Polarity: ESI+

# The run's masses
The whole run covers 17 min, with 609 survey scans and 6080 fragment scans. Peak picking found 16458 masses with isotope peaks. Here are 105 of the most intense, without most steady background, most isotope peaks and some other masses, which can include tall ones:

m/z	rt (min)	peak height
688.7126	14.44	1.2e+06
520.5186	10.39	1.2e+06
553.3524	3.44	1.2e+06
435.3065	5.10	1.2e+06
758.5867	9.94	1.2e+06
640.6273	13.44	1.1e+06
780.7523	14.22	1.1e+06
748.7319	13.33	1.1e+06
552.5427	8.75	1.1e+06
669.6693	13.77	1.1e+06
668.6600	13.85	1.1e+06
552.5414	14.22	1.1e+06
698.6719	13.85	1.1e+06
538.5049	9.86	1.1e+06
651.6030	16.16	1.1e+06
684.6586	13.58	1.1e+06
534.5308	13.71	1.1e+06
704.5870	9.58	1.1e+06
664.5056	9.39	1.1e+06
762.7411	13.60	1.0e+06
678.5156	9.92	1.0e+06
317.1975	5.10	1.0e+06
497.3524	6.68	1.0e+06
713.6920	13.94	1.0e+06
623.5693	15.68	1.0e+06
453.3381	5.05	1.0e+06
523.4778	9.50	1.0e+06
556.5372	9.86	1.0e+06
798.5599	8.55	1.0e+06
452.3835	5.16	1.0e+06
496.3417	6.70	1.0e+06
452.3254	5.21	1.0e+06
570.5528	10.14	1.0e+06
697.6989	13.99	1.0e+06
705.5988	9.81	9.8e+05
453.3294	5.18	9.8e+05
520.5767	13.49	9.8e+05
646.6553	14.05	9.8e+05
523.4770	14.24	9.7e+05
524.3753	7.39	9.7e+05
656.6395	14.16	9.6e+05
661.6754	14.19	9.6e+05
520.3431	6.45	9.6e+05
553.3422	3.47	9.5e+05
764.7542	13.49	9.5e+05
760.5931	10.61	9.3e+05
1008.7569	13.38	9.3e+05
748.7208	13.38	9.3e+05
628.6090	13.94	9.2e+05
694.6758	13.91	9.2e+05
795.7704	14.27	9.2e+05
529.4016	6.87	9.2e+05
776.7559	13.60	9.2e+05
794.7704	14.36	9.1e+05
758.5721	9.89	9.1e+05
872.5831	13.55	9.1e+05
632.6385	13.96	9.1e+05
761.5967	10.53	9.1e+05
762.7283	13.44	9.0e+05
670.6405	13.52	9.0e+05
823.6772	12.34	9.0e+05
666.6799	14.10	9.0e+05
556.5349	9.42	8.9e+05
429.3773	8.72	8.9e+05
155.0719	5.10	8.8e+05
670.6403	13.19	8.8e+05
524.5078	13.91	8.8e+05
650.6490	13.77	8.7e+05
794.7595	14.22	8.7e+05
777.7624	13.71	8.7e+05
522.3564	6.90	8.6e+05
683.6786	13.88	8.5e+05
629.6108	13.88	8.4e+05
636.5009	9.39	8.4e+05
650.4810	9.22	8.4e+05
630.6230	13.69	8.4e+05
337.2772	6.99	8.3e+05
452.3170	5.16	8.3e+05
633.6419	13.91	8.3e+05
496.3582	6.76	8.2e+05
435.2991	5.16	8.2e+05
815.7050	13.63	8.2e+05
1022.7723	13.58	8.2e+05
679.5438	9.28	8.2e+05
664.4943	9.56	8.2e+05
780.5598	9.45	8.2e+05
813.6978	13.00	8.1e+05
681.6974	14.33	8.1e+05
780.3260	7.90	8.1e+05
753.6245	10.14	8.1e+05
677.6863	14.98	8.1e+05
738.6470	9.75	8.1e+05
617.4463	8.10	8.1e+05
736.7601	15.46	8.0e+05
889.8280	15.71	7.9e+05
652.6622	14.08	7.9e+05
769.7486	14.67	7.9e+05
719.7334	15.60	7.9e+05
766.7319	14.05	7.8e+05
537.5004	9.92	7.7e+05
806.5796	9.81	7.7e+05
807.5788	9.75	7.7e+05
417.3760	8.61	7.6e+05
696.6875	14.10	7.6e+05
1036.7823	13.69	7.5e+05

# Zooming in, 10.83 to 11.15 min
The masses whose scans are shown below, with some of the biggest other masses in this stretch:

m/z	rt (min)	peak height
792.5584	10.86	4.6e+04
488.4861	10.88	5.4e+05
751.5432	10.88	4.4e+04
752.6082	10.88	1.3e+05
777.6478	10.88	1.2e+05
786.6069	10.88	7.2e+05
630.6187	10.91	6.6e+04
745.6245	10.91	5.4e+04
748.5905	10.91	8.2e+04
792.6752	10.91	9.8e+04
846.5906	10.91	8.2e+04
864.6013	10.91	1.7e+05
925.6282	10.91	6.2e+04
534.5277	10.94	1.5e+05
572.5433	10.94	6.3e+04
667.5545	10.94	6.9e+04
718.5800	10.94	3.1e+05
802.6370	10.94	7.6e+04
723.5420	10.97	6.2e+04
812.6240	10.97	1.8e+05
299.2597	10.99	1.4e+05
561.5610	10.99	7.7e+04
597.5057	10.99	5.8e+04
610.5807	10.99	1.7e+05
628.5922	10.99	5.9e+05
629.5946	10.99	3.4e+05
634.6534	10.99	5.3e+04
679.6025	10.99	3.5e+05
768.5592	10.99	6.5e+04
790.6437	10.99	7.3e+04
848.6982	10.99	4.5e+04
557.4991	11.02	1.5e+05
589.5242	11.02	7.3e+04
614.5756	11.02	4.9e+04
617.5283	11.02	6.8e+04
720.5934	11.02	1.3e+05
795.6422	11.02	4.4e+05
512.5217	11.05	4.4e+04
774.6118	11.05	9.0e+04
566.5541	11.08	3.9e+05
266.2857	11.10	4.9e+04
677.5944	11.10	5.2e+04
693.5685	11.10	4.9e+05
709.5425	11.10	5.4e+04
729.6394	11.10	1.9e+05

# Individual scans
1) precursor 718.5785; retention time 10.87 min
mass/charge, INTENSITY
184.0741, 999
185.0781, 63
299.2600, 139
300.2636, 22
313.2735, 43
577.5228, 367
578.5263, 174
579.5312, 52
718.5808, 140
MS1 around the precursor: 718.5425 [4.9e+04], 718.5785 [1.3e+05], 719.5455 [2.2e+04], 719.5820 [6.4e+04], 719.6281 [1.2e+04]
ether phosphatidylcholine; PC O-32:1; C40H80NO7P; [M+H]+.
Annotated peaks:
184.0741 C5H15NO4P+
299.2600 C18H35O3+
313.2735 C19H37O3+
577.5228 C37H69O4+
718.5808 C40H81NO7P+ (precursor)

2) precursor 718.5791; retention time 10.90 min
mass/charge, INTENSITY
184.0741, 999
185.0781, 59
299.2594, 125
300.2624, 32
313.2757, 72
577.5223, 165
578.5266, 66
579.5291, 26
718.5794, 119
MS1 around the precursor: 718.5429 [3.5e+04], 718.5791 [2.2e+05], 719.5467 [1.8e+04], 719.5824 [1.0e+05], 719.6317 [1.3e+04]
[M+H]+ of PC O-32:1, C40H80NO7P (rule-based lipid annotation).
Annotated peaks:
184.0741 C5H15NO4P+
299.2594 C18H35O3+
313.2757 C19H37O3+
577.5223 C37H69O4+
718.5794 C40H81NO7P+ (precursor)

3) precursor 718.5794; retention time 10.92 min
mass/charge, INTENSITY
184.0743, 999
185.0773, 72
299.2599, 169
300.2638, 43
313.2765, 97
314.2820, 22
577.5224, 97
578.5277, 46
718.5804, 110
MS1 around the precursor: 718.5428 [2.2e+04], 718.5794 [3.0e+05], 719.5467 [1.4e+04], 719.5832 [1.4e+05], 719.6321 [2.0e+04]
Lipid: PC O-32:1 (C40H80NO7P, [M+H]+).
Annotated peaks:
184.0743 C5H15NO4P+
299.2599 C18H35O3+
313.2765 C19H37O3+
577.5224 C37H69O4+
718.5804 C40H81NO7P+ (precursor)

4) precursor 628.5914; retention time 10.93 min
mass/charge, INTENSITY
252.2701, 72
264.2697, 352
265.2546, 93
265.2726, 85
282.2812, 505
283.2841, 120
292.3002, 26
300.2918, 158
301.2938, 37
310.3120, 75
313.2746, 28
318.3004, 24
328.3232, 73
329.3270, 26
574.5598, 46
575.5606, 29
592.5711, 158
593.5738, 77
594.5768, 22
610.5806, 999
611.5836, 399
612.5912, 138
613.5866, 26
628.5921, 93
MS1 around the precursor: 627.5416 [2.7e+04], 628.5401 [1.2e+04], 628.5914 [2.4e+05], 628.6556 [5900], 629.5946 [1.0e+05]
The ion is C38H78NO5+. (p = 1.00).
Annotated peaks:
252.2701 C17H34N+
264.2697 C18H34N+
265.2546 C18H33O+
282.2812 C18H36NO+
300.2918 C18H38NO2+
310.3120 C20H40NO+
328.3232 C20H42NO2+
574.5598 C38H72NO2+ (loss of 3 H2O)
592.5711 C38H74NO3+ (loss of 2 H2O)
610.5806 C38H76NO4+ (loss of H2O)
628.5921 C38H78NO5+ (precursor)

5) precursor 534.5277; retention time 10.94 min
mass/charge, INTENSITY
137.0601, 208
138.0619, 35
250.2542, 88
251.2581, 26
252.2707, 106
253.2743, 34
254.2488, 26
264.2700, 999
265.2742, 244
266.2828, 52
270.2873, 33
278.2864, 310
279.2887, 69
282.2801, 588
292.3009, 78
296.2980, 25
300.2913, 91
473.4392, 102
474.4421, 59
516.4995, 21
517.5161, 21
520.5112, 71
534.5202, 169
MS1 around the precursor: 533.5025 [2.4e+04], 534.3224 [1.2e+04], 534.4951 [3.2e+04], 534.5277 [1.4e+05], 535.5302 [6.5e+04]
Level 3: Cer 35:1;O2 | C35H69NO3 | [M+H-H2O]+. Only the total of carbons and double bonds is known.
Annotated peaks:
137.0601 C8H9O2+
250.2542 C17H32N+
252.2707 C17H34N+
264.2700 C18H34N+
278.2864 C19H36N+
282.2801 C18H36NO+
292.3009 C20H38N+
300.2913 C18H38NO2+
520.5112 C34H66NO2+ (loss of CH2)
534.5202 C35H68NO2+ (precursor)

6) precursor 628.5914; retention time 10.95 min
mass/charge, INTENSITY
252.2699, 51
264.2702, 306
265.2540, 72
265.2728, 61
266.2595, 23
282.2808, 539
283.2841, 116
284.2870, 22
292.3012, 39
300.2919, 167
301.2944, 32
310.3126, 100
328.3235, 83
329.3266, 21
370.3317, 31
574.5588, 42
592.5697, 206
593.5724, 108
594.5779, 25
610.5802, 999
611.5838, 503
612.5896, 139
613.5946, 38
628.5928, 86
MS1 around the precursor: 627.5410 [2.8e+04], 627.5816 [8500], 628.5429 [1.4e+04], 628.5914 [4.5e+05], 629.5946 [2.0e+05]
The ion is C38H78NO5+. (p = 1.00).
Annotated peaks:
252.2699 C17H34N+
264.2702 C18H34N+
265.2540 C18H33O+
282.2808 C18H36NO+
300.2919 C18H38NO2+
310.3126 C20H40NO+
328.3235 C20H42NO2+
574.5588 C38H72NO2+ (loss of 3 H2O)
592.5697 C38H74NO3+ (loss of 2 H2O)
610.5802 C38H76NO4+ (loss of H2O)
628.5928 C38H78NO5+ (precursor)

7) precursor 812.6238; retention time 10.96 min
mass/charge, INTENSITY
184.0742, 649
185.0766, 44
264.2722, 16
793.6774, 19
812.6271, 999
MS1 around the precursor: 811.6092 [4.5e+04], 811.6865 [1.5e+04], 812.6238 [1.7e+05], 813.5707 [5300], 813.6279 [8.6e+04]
Level 3: PC 38:3 | C46H86NO8P | [M+H]+.
Annotated peaks:
184.0742 C5H15NO4P+
812.6271 C46H87NO8P+ (precursor)

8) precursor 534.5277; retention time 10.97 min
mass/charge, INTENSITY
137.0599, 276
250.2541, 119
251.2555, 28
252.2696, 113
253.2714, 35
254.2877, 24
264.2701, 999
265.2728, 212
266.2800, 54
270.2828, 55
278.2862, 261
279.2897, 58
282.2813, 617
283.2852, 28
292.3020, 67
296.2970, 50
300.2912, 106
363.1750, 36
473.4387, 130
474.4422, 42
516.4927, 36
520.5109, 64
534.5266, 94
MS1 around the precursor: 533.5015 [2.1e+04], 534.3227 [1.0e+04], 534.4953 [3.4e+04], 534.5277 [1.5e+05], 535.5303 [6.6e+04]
Fragments are those of a ceramide. Mass fits Cer 18:1;O2/17:0, C35H69NO3, as [M+H-H2O]+.
Annotated peaks:
137.0599 C8H9O2+
250.2541 C17H32N+
252.2696 C17H34N+
264.2701 C18H34N+
278.2862 C19H36N+
282.2813 C18H36NO+
292.3020 C20H38N+
296.2970 C19H38NO+
300.2912 C18H38NO2+
520.5109 C34H66NO2+ (loss of CH2)
534.5266 C35H68NO2+ (precursor)

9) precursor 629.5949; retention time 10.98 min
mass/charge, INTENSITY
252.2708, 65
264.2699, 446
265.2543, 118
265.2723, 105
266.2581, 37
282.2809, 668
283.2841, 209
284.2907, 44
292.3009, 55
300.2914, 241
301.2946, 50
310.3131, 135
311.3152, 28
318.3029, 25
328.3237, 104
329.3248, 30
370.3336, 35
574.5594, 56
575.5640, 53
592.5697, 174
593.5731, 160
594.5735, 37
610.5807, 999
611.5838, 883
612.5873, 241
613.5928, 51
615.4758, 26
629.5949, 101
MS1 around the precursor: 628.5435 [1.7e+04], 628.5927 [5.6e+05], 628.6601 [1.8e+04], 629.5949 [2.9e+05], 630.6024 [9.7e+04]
Likely the lipid Cer 38:0;O4 (C38H77NO5, [M+H]+). The selected precursor is its M+1 isotope peak. (p = 0.88)

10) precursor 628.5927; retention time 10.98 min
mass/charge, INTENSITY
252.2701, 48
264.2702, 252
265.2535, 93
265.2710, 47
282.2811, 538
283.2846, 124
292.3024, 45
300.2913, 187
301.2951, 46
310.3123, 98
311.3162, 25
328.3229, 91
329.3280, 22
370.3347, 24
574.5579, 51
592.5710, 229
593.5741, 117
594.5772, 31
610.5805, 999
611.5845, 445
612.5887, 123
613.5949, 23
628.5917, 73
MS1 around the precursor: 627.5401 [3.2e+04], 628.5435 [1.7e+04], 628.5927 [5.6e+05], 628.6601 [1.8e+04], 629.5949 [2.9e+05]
The ion is C38H78NO5+. (p = 1.00).
Annotated peaks:
252.2701 C17H34N+
264.2702 C18H34N+
265.2535 C18H33O+
282.2811 C18H36NO+
292.3024 C20H38N+
300.2913 C18H38NO2+
310.3123 C20H40NO+
328.3229 C20H42NO2+
574.5579 C38H72NO2+ (loss of 3 H2O)
592.5710 C38H74NO3+ (loss of 2 H2O)
610.5805 C38H76NO4+ (loss of H2O)
628.5917 C38H78NO5+ (precursor)

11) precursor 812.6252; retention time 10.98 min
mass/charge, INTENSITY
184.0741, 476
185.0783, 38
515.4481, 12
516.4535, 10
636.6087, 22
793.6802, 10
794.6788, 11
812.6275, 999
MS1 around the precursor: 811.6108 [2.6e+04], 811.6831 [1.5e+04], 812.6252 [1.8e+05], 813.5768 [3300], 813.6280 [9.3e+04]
[M+H]+ of PC 38:3, C46H86NO8P (rule-based lipid annotation).
Annotated peaks:
184.0741 C5H15NO4P+
636.6087 C44H78NO+
812.6275 C46H87NO8P+ (precursor)

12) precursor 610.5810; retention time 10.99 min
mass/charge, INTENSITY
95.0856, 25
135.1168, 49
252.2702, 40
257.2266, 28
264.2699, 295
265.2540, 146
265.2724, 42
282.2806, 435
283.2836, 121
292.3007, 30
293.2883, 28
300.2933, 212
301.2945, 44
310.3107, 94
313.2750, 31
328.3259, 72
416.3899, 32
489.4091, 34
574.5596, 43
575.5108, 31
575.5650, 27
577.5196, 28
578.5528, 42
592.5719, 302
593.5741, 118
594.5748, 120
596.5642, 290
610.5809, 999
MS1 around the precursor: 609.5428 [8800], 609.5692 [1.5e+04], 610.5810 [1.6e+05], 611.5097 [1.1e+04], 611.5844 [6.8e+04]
Elutes with scan 4, which has this ion among its fragments, so it may be a piece broken off in the ion source. Without that clue: The ion is C38H76NO4+. (p = 0.99).
Annotated peaks:
95.0856 C7H11+
135.1168 C10H15+
252.2702 C17H34N+
257.2266 C19H29+
264.2699 C18H34N+
265.2540 C18H33O+
282.2806 C18H36NO+
292.3007 C20H38N+
310.3107 C20H40NO+
313.2750 C19H37O3+
574.5596 C38H72NO2+ (loss of 2 H2O)
578.5528 C37H72NO3+ (loss of CH4O)
592.5719 C38H74NO3+ (loss of H2O)
596.5642 C37H74NO4+ (loss of CH2)
610.5809 C38H76NO4+ (precursor)

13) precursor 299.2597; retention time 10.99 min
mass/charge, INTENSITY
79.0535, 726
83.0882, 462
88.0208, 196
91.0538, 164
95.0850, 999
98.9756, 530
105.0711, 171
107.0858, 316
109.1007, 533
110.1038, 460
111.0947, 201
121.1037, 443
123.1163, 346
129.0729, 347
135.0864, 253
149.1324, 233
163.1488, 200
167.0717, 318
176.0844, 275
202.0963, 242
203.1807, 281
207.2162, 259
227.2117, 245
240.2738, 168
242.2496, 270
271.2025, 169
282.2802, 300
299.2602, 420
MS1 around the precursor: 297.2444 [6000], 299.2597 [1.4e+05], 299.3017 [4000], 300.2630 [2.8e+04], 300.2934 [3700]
Best ion formula, uncertain: C18H35O3+. Much of the strong signal is not assigned to this ion.

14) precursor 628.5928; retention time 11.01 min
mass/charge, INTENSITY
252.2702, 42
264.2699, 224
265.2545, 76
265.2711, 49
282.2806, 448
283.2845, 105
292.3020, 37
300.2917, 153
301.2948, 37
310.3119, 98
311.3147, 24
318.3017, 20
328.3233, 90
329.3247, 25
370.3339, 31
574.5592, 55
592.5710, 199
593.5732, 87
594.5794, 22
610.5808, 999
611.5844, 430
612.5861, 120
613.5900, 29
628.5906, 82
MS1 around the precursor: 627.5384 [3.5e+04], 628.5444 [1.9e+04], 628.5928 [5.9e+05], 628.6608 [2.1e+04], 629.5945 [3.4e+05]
The ion is C38H78NO5+. (p = 1.00).
Annotated peaks:
252.2702 C17H34N+
264.2699 C18H34N+
265.2545 C18H33O+
282.2806 C18H36NO+
300.2917 C18H38NO2+
310.3119 C20H40NO+
328.3233 C20H42NO2+
574.5592 C38H72NO2+ (loss of 3 H2O)
592.5710 C38H74NO3+ (loss of 2 H2O)
610.5808 C38H76NO4+ (loss of H2O)
628.5906 C38H78NO5+ (precursor)

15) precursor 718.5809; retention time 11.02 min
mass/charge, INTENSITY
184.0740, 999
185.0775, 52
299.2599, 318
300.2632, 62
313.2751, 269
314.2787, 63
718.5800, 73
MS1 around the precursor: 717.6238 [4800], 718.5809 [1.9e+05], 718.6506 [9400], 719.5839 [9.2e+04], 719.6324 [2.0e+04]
Level 3: PC O-32:1 | C40H80NO7P | [M+H]+.
Annotated peaks:
184.0740 C5H15NO4P+
299.2599 C18H35O3+
313.2751 C19H37O3+
718.5800 C40H81NO7P+ (precursor)

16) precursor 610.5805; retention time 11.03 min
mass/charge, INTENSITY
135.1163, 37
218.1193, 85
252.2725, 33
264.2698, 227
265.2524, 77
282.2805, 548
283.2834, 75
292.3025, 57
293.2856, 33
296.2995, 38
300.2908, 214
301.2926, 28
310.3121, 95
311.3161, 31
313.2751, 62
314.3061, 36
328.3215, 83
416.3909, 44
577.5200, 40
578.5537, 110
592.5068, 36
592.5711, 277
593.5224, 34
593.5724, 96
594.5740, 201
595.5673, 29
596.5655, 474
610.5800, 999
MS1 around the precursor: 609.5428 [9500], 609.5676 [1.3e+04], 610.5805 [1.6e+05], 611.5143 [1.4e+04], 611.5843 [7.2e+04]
Appears at about the same time as scan 4, which has this ion among its fragments, so it may be a piece broken off in the ion source. Without that clue: The ion is C38H76NO4+. (p = 0.99).
Annotated peaks:
135.1163 C10H15+
264.2698 C18H34N+
265.2524 C18H33O+
282.2805 C18H36NO+
292.3025 C20H38N+
293.2856 C20H37O+
300.2908 C18H38NO2+
310.3121 C20H40NO+
313.2751 C19H37O3+
314.3061 C19H40NO2+
328.3215 C20H42NO2+
578.5537 C37H72NO3+ (loss of CH4O)
592.5711 C38H74NO3+ (loss of H2O)
596.5655 C37H74NO4+ (loss of CH2)
610.5800 C38H76NO4+ (precursor)

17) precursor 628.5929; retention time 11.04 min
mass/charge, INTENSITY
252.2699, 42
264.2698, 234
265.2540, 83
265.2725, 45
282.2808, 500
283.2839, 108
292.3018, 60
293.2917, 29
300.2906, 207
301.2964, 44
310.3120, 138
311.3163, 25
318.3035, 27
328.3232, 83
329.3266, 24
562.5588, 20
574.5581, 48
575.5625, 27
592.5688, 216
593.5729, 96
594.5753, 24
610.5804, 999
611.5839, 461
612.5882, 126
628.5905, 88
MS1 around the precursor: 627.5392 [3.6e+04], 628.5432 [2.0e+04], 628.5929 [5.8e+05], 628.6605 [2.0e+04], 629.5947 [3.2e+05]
The ion is C38H78NO5+. (p = 1.00).
Annotated peaks:
252.2699 C17H34N+
264.2698 C18H34N+
265.2540 C18H33O+
282.2808 C18H36NO+
292.3018 C20H38N+
300.2906 C18H38NO2+
310.3120 C20H40NO+
328.3232 C20H42NO2+
574.5581 C38H72NO2+ (loss of 3 H2O)
592.5688 C38H74NO3+ (loss of 2 H2O)
610.5804 C38H76NO4+ (loss of H2O)
628.5905 C38H78NO5+ (precursor)

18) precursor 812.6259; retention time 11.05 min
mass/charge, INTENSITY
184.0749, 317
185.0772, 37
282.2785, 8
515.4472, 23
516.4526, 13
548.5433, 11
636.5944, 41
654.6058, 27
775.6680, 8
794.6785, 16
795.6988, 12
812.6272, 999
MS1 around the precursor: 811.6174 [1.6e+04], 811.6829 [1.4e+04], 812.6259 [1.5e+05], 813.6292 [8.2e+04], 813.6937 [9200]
Level 3: PC 38:3 | C46H86NO8P | [M+H]+.
Annotated peaks:
184.0749 C5H15NO4P+
515.4472 C34H59O3+
516.4526 C30H63NO3P+
636.5944 C40H78NO4+ (loss of C6H9O4P)
654.6058 C40H80NO5+ (loss of C6H7O3P)
812.6272 C46H87NO8P+ (precursor)

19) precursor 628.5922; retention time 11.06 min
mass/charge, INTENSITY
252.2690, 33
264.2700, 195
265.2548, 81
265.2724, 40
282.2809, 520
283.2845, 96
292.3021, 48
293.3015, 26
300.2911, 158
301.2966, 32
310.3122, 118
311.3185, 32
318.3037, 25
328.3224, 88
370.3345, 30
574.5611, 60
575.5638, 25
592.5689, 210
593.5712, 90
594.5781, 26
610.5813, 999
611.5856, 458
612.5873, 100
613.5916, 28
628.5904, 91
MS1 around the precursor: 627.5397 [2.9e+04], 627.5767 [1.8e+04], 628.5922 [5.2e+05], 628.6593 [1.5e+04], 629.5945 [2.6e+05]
The ion is C38H78NO5+. (p = 1.00).
Annotated peaks:
264.2700 C18H34N+
265.2548 C18H33O+
282.2809 C18H36NO+
292.3021 C20H38N+
300.2911 C18H38NO2+
310.3122 C20H40NO+
328.3224 C20H42NO2+
574.5611 C38H72NO2+ (loss of 3 H2O)
592.5689 C38H74NO3+ (loss of 2 H2O)
610.5813 C38H76NO4+ (loss of H2O)
628.5904 C38H78NO5+ (precursor)

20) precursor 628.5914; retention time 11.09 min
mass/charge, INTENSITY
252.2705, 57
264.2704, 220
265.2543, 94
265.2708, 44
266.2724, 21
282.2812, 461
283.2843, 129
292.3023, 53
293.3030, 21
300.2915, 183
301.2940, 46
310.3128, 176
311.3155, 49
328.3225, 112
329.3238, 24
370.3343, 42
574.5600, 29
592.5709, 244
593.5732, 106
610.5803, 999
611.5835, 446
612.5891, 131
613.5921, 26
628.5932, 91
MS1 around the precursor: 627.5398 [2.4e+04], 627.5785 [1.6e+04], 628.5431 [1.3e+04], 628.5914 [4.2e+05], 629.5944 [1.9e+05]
C38H78NO5+; most likely C38H77NO5 as [M+H]+. No structure assigned. (p = 0.94).
Annotated peaks:
252.2705 C17H34N+
264.2704 C18H34N+
265.2543 C18H33O+
282.2812 C18H36NO+
292.3023 C20H38N+
300.2915 C18H38NO2+
310.3128 C20H40NO+
328.3225 C20H42NO2+
370.3343 C22H44NO3+
592.5709 C38H74NO3+ (loss of 2 H2O)
610.5803 C38H76NO4+ (loss of H2O)
628.5932 C38H78NO5+ (precursor)

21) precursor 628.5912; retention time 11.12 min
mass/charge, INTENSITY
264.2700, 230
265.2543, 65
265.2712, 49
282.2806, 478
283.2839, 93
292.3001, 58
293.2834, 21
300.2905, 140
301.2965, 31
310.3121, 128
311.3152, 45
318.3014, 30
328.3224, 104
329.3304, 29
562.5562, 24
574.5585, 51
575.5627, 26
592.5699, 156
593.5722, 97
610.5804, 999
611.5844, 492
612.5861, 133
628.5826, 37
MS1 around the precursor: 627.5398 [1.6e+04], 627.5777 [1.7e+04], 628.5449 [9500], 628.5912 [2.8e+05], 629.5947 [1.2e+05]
C38H78NO5+; most likely C38H77NO5 as [M+H]+. No structure assigned. (p = 0.93).
Annotated peaks:
264.2700 C18H34N+
265.2543 C18H33O+
282.2806 C18H36NO+
292.3001 C20H38N+
300.2905 C18H38NO2+
310.3121 C20H40NO+
328.3224 C20H42NO2+
574.5585 C38H72NO2+ (loss of 3 H2O)
592.5699 C38H74NO3+ (loss of 2 H2O)
610.5804 C38H76NO4+ (loss of H2O)
628.5826 C38H78NO5+ (precursor)

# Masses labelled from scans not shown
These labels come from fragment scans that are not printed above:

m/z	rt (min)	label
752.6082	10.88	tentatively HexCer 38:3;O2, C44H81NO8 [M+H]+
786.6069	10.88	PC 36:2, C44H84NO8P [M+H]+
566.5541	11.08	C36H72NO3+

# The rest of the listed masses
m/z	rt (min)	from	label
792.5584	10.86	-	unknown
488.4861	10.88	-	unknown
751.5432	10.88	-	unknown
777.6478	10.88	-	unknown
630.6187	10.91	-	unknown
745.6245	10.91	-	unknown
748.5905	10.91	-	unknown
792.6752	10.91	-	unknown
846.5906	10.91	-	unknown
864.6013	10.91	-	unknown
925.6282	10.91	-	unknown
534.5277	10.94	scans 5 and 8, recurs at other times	Cer 35:1;O2, C35H69NO3 [M+H-H2O]+ (perhaps background, or a peak's tail)
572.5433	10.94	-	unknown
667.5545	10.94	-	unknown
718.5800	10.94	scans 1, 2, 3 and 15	PC O-32:1, C40H80NO7P [M+H]+
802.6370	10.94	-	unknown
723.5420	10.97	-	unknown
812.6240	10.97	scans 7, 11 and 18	PC 38:3, C46H86NO8P [M+H]+
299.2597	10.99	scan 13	tentatively C18H35O3+ (the spectrum may be mixed)
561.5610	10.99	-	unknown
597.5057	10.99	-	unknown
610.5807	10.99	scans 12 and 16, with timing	probably [M+H-H2O]+ of the molecule that gives 628.5922 (C38H77NO5)
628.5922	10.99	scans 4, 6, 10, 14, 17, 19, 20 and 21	probably C38H77NO5 [M+H]+
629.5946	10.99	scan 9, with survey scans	probably an isotope peak of 628.5922
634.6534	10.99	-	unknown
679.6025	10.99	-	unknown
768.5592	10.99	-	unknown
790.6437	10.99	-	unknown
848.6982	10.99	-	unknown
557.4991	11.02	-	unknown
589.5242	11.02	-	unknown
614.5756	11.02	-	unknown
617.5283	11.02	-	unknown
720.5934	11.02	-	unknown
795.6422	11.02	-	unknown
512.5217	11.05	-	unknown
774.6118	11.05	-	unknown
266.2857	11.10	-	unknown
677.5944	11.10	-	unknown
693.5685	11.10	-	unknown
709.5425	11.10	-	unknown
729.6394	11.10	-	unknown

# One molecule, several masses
- At 10.99 min, 2 masses probably come from one molecule, C38H77NO5: 628.5922 [M+H]+ and 610.5807 [M+H-H2O]+.